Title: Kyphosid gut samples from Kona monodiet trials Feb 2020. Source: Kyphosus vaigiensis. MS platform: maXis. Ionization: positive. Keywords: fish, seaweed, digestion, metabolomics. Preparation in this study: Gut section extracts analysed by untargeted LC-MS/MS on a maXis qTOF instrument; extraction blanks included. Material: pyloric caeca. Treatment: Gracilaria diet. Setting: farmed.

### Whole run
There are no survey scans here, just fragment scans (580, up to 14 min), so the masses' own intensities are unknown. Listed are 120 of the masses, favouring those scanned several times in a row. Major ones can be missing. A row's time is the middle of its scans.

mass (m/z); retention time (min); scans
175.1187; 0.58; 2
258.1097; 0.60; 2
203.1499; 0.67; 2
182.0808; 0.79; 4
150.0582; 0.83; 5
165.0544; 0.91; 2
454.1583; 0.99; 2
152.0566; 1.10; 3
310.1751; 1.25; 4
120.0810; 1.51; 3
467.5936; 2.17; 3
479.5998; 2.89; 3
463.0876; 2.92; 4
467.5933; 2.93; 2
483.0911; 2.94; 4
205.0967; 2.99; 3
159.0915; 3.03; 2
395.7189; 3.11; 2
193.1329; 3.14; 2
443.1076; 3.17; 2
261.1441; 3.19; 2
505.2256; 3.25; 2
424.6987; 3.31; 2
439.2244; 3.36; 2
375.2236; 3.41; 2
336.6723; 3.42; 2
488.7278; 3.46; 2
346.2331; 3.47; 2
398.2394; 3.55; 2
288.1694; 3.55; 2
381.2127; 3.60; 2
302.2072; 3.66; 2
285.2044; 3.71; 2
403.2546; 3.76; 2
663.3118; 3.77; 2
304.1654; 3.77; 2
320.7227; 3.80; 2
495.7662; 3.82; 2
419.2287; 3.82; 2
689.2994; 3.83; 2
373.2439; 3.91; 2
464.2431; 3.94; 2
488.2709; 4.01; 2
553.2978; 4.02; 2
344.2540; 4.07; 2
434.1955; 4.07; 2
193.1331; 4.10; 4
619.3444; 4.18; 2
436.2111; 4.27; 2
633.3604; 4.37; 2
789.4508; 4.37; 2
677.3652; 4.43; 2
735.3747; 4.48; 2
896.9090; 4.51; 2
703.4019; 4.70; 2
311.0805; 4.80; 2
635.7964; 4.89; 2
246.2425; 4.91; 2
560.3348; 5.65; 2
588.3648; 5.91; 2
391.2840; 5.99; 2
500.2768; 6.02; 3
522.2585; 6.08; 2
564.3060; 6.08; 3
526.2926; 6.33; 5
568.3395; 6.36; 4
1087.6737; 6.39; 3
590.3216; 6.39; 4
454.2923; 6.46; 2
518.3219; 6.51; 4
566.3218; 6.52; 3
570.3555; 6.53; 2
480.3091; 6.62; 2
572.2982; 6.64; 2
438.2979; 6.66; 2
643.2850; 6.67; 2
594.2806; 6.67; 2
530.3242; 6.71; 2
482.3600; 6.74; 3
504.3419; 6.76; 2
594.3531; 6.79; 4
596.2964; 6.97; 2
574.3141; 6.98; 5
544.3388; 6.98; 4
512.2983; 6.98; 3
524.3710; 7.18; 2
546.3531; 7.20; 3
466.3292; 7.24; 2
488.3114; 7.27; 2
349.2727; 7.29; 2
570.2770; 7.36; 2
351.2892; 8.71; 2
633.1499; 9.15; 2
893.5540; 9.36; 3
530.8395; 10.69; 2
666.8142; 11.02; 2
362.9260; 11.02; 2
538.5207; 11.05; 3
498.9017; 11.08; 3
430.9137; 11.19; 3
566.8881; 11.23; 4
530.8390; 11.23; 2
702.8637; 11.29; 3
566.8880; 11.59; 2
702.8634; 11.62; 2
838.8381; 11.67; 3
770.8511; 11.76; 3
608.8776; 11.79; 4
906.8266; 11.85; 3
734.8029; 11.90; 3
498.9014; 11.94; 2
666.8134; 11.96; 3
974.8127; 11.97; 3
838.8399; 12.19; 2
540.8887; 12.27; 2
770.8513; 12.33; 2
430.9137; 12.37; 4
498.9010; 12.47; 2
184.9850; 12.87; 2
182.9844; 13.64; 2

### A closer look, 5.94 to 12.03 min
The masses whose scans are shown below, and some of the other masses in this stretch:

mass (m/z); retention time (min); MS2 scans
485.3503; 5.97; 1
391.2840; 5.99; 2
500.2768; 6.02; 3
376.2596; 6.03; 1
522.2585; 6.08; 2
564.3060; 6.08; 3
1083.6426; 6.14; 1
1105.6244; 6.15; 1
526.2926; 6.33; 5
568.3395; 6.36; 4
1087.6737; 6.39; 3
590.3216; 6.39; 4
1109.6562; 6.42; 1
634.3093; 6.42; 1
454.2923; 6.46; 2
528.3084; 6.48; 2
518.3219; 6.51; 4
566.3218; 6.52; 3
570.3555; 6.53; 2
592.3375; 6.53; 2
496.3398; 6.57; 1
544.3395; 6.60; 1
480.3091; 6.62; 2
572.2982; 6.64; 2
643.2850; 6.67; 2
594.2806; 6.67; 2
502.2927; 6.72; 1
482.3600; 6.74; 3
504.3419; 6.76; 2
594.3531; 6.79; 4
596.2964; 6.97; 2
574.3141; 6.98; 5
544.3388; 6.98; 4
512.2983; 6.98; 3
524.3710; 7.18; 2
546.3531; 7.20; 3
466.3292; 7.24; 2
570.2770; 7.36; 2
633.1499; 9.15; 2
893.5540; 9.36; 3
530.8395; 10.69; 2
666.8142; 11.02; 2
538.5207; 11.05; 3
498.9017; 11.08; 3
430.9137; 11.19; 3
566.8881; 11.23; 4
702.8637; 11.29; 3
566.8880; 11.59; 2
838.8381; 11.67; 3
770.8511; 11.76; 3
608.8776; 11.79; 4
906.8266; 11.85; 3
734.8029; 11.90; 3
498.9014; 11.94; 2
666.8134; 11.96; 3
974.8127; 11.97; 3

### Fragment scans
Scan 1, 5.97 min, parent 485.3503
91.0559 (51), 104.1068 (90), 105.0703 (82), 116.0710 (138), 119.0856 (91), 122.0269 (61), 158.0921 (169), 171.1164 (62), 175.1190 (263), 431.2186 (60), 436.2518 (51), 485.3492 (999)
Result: Small ions: 171.1164 C13H15+, 158.0921 C6H12N3O2+, 119.0856 C9H11+, 116.0710 C5H10NO2+, 105.0703 C8H9+, 104.1068 C5H14NO+. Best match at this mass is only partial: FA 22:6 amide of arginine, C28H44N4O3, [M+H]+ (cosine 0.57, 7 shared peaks).

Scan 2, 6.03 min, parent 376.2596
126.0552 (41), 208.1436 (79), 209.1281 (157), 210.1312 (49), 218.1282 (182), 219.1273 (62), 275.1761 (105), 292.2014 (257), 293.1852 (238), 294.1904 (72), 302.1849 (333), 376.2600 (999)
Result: Ion formula C21H34N3O3+; adduct and structure open. Class: Benzene and substituted derivatives.
Peak formulas, by exact mass: 126.0552: C6H8NO2+; 208.1436: C11H18N3O+; 209.1281: C11H17N2O2+; 218.1282: C12H16N3O+; 275.1761: C16H23N2O2+; 292.2014: C16H26N3O2+ loss of C5H8O; 293.1852: C16H25N2O3+ loss of C5H9N; 376.2600: C21H34N3O3+ (precursor)

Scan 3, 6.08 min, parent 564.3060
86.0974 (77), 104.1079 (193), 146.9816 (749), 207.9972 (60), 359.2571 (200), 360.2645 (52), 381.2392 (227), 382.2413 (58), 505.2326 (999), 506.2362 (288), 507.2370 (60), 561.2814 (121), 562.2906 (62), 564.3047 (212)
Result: Likely the lipid LPC 20:5 (C28H48NO7P, [M+Na]+).
Peak formulas, by exact mass: 86.0974: C5H12N+; 104.1079: C5H14NO+; 146.9816: C2H5NaO4P+; 360.2645: C17H40NNaO3P+; 505.2326: C25H39NaO7P+ loss of C3H9N; 564.3047: C28H48NNaO7P+ (precursor)

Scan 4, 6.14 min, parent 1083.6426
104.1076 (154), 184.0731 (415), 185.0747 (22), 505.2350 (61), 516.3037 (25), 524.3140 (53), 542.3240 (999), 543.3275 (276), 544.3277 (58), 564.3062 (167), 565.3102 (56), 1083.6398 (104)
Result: Appears at about the same time as scan 3, and the two masses fit one molecule, C28H48NO7P, as [M+Na]+ there and [2M+H]+ here. The ion is then C56H97N2O14P2+.

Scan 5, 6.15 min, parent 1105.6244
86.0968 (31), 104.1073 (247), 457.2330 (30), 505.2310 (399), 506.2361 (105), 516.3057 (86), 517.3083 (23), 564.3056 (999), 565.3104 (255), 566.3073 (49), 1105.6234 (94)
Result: Elutes with scan 3, and together they fit one molecule, C28H48NO7P, as [M+Na]+ there and [2M+Na]+ here. The ion is then C56H96N2NaO14P2+.

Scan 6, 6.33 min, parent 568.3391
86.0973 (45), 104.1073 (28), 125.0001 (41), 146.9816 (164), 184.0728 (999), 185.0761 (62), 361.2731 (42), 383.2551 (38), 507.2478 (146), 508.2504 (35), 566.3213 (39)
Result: Likely the lipid LPC 22:6 (C30H50NO7P, [M+H]+).
Peak formulas, by exact mass: 86.0973: C5H12N+; 125.0001: C2H6O4P+; 184.0728: C5H15NO4P+; 361.2731: C23H37O3+

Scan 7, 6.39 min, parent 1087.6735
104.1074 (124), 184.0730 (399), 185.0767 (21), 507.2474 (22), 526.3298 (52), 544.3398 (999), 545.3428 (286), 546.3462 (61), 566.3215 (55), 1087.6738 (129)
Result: Ion formula C56H101N2O14P2+; adduct and structure open. Some main peaks are unassigned, so the spectrum may be mixed.

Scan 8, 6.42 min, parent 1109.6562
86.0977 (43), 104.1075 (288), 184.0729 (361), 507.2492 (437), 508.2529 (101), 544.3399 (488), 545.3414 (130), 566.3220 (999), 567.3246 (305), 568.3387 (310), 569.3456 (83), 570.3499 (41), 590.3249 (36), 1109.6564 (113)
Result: Tentative composition C56H100N2NaO14P2+. Some main peaks are unassigned, so the spectrum may be mixed.

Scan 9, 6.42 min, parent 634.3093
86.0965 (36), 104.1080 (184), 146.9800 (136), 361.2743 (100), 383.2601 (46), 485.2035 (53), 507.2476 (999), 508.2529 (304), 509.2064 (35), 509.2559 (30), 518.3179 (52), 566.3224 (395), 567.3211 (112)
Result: Tentative formulas, best first: C33H45N3NaO8+, score 0.14.

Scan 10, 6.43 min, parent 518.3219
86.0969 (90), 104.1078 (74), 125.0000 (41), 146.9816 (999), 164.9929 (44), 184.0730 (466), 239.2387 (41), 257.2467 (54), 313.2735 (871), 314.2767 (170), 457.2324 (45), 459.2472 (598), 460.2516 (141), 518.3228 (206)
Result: Likely the lipid LPC 16:0 (C24H50NO7P, [M+Na]+).
Peak formulas, by exact mass: 86.0969: C5H12N+; 104.1078: C5H14NO+; 146.9816: C2H5NaO4P+; 164.9929: C2H7NaO5P+; 257.2467: C16H33O2+; 313.2735: C19H37O3+; 459.2472: C21H41NaO7P+ loss of C3H9N; 518.3228: C24H50NNaO7P+ (precursor)

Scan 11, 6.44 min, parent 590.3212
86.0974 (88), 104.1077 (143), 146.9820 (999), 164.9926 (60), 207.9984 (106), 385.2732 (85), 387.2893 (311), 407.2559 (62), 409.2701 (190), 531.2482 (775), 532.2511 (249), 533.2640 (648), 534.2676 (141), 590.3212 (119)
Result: Comes out with scan 6, and together they fit one molecule, C30H50NO7P, as [M+H]+ there and [M+Na]+ here. A weak lead: LPC 22:6, C30H50NO7P, [M+Na]+. A better scan would help confirm this.
Peak formulas, by exact mass: 86.0974: C5H12N+; 104.1077: C5H14NO+; 146.9820: C2H5NaO4P+; 164.9926: C2H7NaO5P+; 207.9984: C3H8NNaO6P+; 385.2732: C25H37O3+; 387.2893: C25H39O3+; 531.2482: C27H41NaO7P+ loss of C3H9N; 533.2640: C27H43NaO7P+ loss of C3H7N; 590.3212: C30H50NNaO7P+ (precursor)

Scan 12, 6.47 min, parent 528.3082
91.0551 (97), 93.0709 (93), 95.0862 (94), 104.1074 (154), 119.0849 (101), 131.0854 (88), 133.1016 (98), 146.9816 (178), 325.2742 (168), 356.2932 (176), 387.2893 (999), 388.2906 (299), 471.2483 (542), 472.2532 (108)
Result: Likely the lipid LPE 22:5 (C27H46NO7P, [M+H]+).
Peak formulas, by exact mass: 91.0551: C7H7+; 95.0862: C7H11+; 104.1074: C5H14NO+; 119.0849: C9H11+; 131.0854: C10H11+; 133.1016: C10H13+; 325.2742: C20H37O3+; 387.2893: C25H39O3+

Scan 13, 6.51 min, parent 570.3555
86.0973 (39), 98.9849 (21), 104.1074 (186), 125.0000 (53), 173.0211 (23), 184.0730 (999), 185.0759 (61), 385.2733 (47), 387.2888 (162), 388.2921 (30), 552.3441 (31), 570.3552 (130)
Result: LPC 22:5, C30H52NO7P, [M+H]+; lysophosphatidylcholine by its class-specific fragments.
Peak formulas, by exact mass: 104.1074: C5H14NO+; 125.0000: C2H6O4P+; 184.0730: C5H15NO4P+; 385.2733: C25H37O3+; 387.2888: C25H39O3+; 570.3552: C30H53NO7P+ (precursor)

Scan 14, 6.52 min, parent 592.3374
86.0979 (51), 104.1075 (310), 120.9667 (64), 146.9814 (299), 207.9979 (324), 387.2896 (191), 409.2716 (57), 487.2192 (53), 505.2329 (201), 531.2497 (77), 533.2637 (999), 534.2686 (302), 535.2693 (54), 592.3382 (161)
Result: Appears at about the same time as scan 13, and the two masses fit one molecule, C30H52NO7P, as [M+H]+ there and [M+Na]+ here. A weak lead: LPC 22:5, C30H52NO7P, [M+Na]+.
Peak formulas, by exact mass: 104.1075: C5H14NO+; 146.9814: C2H5NaO4P+; 207.9979: C3H8NNaO6P+; 387.2896: C25H39O3+; 505.2329: C25H39NaO7P+ loss of C5H13N; 533.2637: C27H43NaO7P+ loss of C3H9N; 592.3382: C30H52NNaO7P+ (precursor)

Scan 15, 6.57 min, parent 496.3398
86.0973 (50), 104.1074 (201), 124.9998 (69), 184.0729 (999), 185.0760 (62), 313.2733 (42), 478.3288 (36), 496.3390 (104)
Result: Comes out with scan 10, and the two masses fit one molecule, C24H50NO7P, as [M+Na]+ there and [M+H]+ here. Fragments are those of a lysophosphatidylcholine. Mass fits LPC 16:0, C24H50NO7P, as [M+H]+.
Peak formulas, by exact mass: 86.0973: C5H12N+; 104.1074: C5H14NO+; 124.9998: C2H6O4P+; 184.0729: C5H15NO4P+; 313.2733: C19H37O3+; 496.3390: C24H51NO7P+ (precursor)

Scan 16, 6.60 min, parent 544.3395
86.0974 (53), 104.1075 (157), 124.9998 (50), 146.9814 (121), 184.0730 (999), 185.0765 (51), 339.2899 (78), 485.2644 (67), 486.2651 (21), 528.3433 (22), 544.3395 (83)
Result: Likely the lipid LPC 20:4 (C28H50NO7P, [M+H]+).
Peak formulas, by exact mass: 86.0974: C5H12N+; 104.1075: C5H14NO+; 124.9998: C2H6O4P+; 184.0730: C5H15NO4P+; 339.2899: C21H39O3+; 544.3395: C28H51NO7P+ (precursor)

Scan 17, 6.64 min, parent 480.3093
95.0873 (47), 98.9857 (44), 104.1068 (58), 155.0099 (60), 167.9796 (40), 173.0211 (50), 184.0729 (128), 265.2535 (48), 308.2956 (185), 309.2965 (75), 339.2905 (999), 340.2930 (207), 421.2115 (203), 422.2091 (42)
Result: Tentative composition C23H47NO7P+. A better scan would help confirm this.
Peak formulas, by exact mass: 104.1068: C5H14NO+; 155.0099: C3H8O5P+; 173.0211: C3H10O6P+; 184.0729: C5H15NO4P+; 265.2535: C18H33O+; 308.2956: C20H38NO+; 339.2905: C21H39O3+

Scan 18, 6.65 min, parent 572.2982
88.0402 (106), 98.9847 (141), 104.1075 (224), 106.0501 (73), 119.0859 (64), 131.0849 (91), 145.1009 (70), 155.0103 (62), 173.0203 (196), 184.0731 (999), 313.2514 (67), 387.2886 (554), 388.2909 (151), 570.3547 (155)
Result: A weak lead: LPS 22:5, C28H46NO9P, [M+H]+.
Peak formulas, by exact mass: 88.0402: C3H6NO2+; 98.9847: H4O4P+; 104.1075: C5H14NO+; 106.0501: C3H8NO3+; 119.0859: C9H11+; 131.0849: C10H11+; 145.1009: C11H13+; 155.0103: C3H8O5P+; 173.0203: C3H10O6P+; 184.0731: C5H15NO4P+; 387.2886: C25H39O3+

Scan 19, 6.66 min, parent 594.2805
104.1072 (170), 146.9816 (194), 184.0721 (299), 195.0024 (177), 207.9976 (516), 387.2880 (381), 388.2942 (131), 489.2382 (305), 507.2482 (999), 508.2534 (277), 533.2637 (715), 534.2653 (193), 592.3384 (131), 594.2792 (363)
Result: Elutes with scan 18, and together they fit one molecule, C28H46NO9P, as [M+H]+ there and [M+Na]+ here. A weak lead: LPS 22:5, C28H46NO9P, [M+Na]+. This ion alone may not settle the call.
Peak formulas, by exact mass: 104.1072: C5H14NO+; 146.9816: C2H5NaO4P+; 195.0024: C3H9NaO6P+; 207.9976: C3H8NNaO6P+; 387.2880: C23H40NaO3+; 489.2382: C25H39NaO6P+; 507.2482: C25H41NaO7P+ loss of C3H5NO2; 533.2637: C27H43NaO7P+ loss of CH3NO2; 594.2792: C28H46NNaO9P+ (precursor)

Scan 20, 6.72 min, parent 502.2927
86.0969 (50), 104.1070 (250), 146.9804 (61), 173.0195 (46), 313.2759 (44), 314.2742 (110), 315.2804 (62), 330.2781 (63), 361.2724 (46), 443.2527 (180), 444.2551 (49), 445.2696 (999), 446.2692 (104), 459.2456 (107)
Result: Likely formula C23H46NO7P ([M+Na]+, ion C23H46NNaO7P+).
Peak formulas, by exact mass: 86.0969: C5H12N+; 104.1070: C5H14NO+; 361.2724: C21H38NaO3+; 443.2527: C21H41NaO6P+ loss of C2H5NO; 445.2696: C21H43NaO6P+ loss of C2H3NO

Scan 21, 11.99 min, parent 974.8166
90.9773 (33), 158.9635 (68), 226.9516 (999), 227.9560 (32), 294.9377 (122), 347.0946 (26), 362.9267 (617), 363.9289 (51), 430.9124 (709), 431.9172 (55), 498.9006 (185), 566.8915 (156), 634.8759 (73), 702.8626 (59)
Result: Reads as salt cluster ion.

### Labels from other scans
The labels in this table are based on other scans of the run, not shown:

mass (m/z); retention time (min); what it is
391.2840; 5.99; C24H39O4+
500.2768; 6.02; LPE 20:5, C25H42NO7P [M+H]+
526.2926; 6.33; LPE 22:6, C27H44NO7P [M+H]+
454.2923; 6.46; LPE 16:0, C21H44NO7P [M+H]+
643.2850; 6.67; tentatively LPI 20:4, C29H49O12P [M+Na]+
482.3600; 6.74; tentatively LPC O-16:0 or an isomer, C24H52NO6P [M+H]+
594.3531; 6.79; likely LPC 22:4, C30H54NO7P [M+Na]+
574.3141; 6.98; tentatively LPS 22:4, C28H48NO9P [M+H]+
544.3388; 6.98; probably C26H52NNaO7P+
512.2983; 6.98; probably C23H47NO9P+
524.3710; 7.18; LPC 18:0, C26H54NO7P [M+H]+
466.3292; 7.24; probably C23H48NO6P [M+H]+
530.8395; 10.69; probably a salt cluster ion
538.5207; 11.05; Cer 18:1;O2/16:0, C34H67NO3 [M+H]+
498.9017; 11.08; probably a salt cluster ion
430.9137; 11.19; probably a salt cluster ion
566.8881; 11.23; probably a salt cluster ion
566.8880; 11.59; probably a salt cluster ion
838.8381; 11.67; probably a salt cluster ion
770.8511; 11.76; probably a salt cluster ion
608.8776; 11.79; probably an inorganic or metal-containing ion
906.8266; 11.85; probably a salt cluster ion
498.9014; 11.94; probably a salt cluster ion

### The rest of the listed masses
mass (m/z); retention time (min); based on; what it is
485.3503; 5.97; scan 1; unknown
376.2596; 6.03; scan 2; C21H34N3O3+
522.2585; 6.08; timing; probably [M+Na]+ of the molecule that gives 500.2768 (LPE 20:5)
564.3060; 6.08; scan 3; likely LPC 20:5, C28H48NO7P [M+Na]+
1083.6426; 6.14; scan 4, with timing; probably [2M+H]+ of the molecule that gives 564.3060 (likely LPC 20:5)
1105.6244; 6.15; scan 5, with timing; probably [2M+Na]+ of the molecule that gives 564.3060 (likely LPC 20:5)
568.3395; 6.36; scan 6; likely LPC 22:6, C30H50NO7P [M+H]+
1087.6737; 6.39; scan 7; probably C56H101N2O14P2+ (the spectrum may be mixed)
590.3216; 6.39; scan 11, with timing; probably [M+Na]+ of the molecule that gives 568.3395 (likely LPC 22:6)
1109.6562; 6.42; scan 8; tentatively C56H100N2NaO14P2+ (the spectrum may be mixed)
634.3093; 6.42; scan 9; unknown
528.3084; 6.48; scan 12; likely LPE 22:5, C27H46NO7P [M+H]+
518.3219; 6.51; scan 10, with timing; probably [M+Na]+ of the molecule that gives 496.3398 (LPC 16:0)
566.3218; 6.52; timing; probably [M+Na]+ of the molecule that gives 544.3395 (likely LPC 20:4)
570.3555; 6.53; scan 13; LPC 22:5, C30H52NO7P [M+H]+
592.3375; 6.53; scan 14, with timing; probably [M+Na]+ of the molecule that gives 570.3555 (LPC 22:5)
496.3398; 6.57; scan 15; LPC 16:0, C24H50NO7P [M+H]+
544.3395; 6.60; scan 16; likely LPC 20:4, C28H50NO7P [M+H]+
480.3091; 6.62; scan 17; tentatively C23H47NO7P+
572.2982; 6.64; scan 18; tentatively LPS 22:5, C28H46NO9P [M+H]+
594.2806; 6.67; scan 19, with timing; probably [M+Na]+ of the molecule that gives 572.2982 (tentatively LPS 22:5)
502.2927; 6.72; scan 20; probably C23H46NO7P [M+Na]+
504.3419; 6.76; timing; probably [M+Na]+ of the molecule that gives 482.3600 (tentatively LPC O-16:0 or an isomer)
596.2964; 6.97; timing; probably [M+Na]+ of the molecule that gives 574.3141 (tentatively LPS 22:4)
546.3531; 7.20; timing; probably [M+Na]+ of the molecule that gives 524.3710 (LPC 18:0)
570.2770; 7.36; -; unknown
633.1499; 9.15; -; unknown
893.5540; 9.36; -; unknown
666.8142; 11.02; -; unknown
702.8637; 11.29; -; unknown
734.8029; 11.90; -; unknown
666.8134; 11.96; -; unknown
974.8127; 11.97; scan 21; probably a salt cluster ion

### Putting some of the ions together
- At 6.02 min, 2 masses probably come from one molecule, LPE 20:5 (C25H42NO7P): 500.2768 [M+H]+ and 522.2585 [M+Na]+.
- At 6.08 min, 3 masses probably come from one molecule, likely LPC 20:5 (C28H48NO7P): 564.3060 [M+Na]+, 1083.6426 [2M+H]+ and 1105.6244 [2M+Na]+.
- At 6.36 min, 2 masses probably come from one molecule, likely LPC 22:6 (C30H50NO7P): 568.3395 [M+H]+ and 590.3216 [M+Na]+.
- At 6.53 min, 2 masses probably come from one molecule, LPC 22:5 (C30H52NO7P): 570.3555 [M+H]+ and 592.3375 [M+Na]+.
- At 6.57 min, 2 masses probably come from one molecule, LPC 16:0 (C24H50NO7P): 496.3398 [M+H]+ and 518.3219 [M+Na]+.
- At 6.60 min, 2 masses probably come from one molecule, likely LPC 20:4 (C28H50NO7P): 544.3395 [M+H]+ and 566.3218 [M+Na]+.
- At 6.64 min, 2 masses probably come from one molecule, tentatively LPS 22:5 (C28H46NO9P): 572.2982 [M+H]+ and 594.2806 [M+Na]+.
- At 6.74 min, 2 masses probably come from one molecule, tentatively LPC O-16:0 or an isomer (C24H52NO6P): 482.3600 [M+H]+ and 504.3419 [M+Na]+.
- At 6.98 min, 2 masses probably come from one molecule, tentatively LPS 22:4 (C28H48NO9P): 574.3141 [M+H]+ and 596.2964 [M+Na]+.
- At 7.18 min, 2 masses probably come from one molecule, LPC 18:0 (C26H54NO7P): 524.3710 [M+H]+ and 546.3531 [M+Na]+.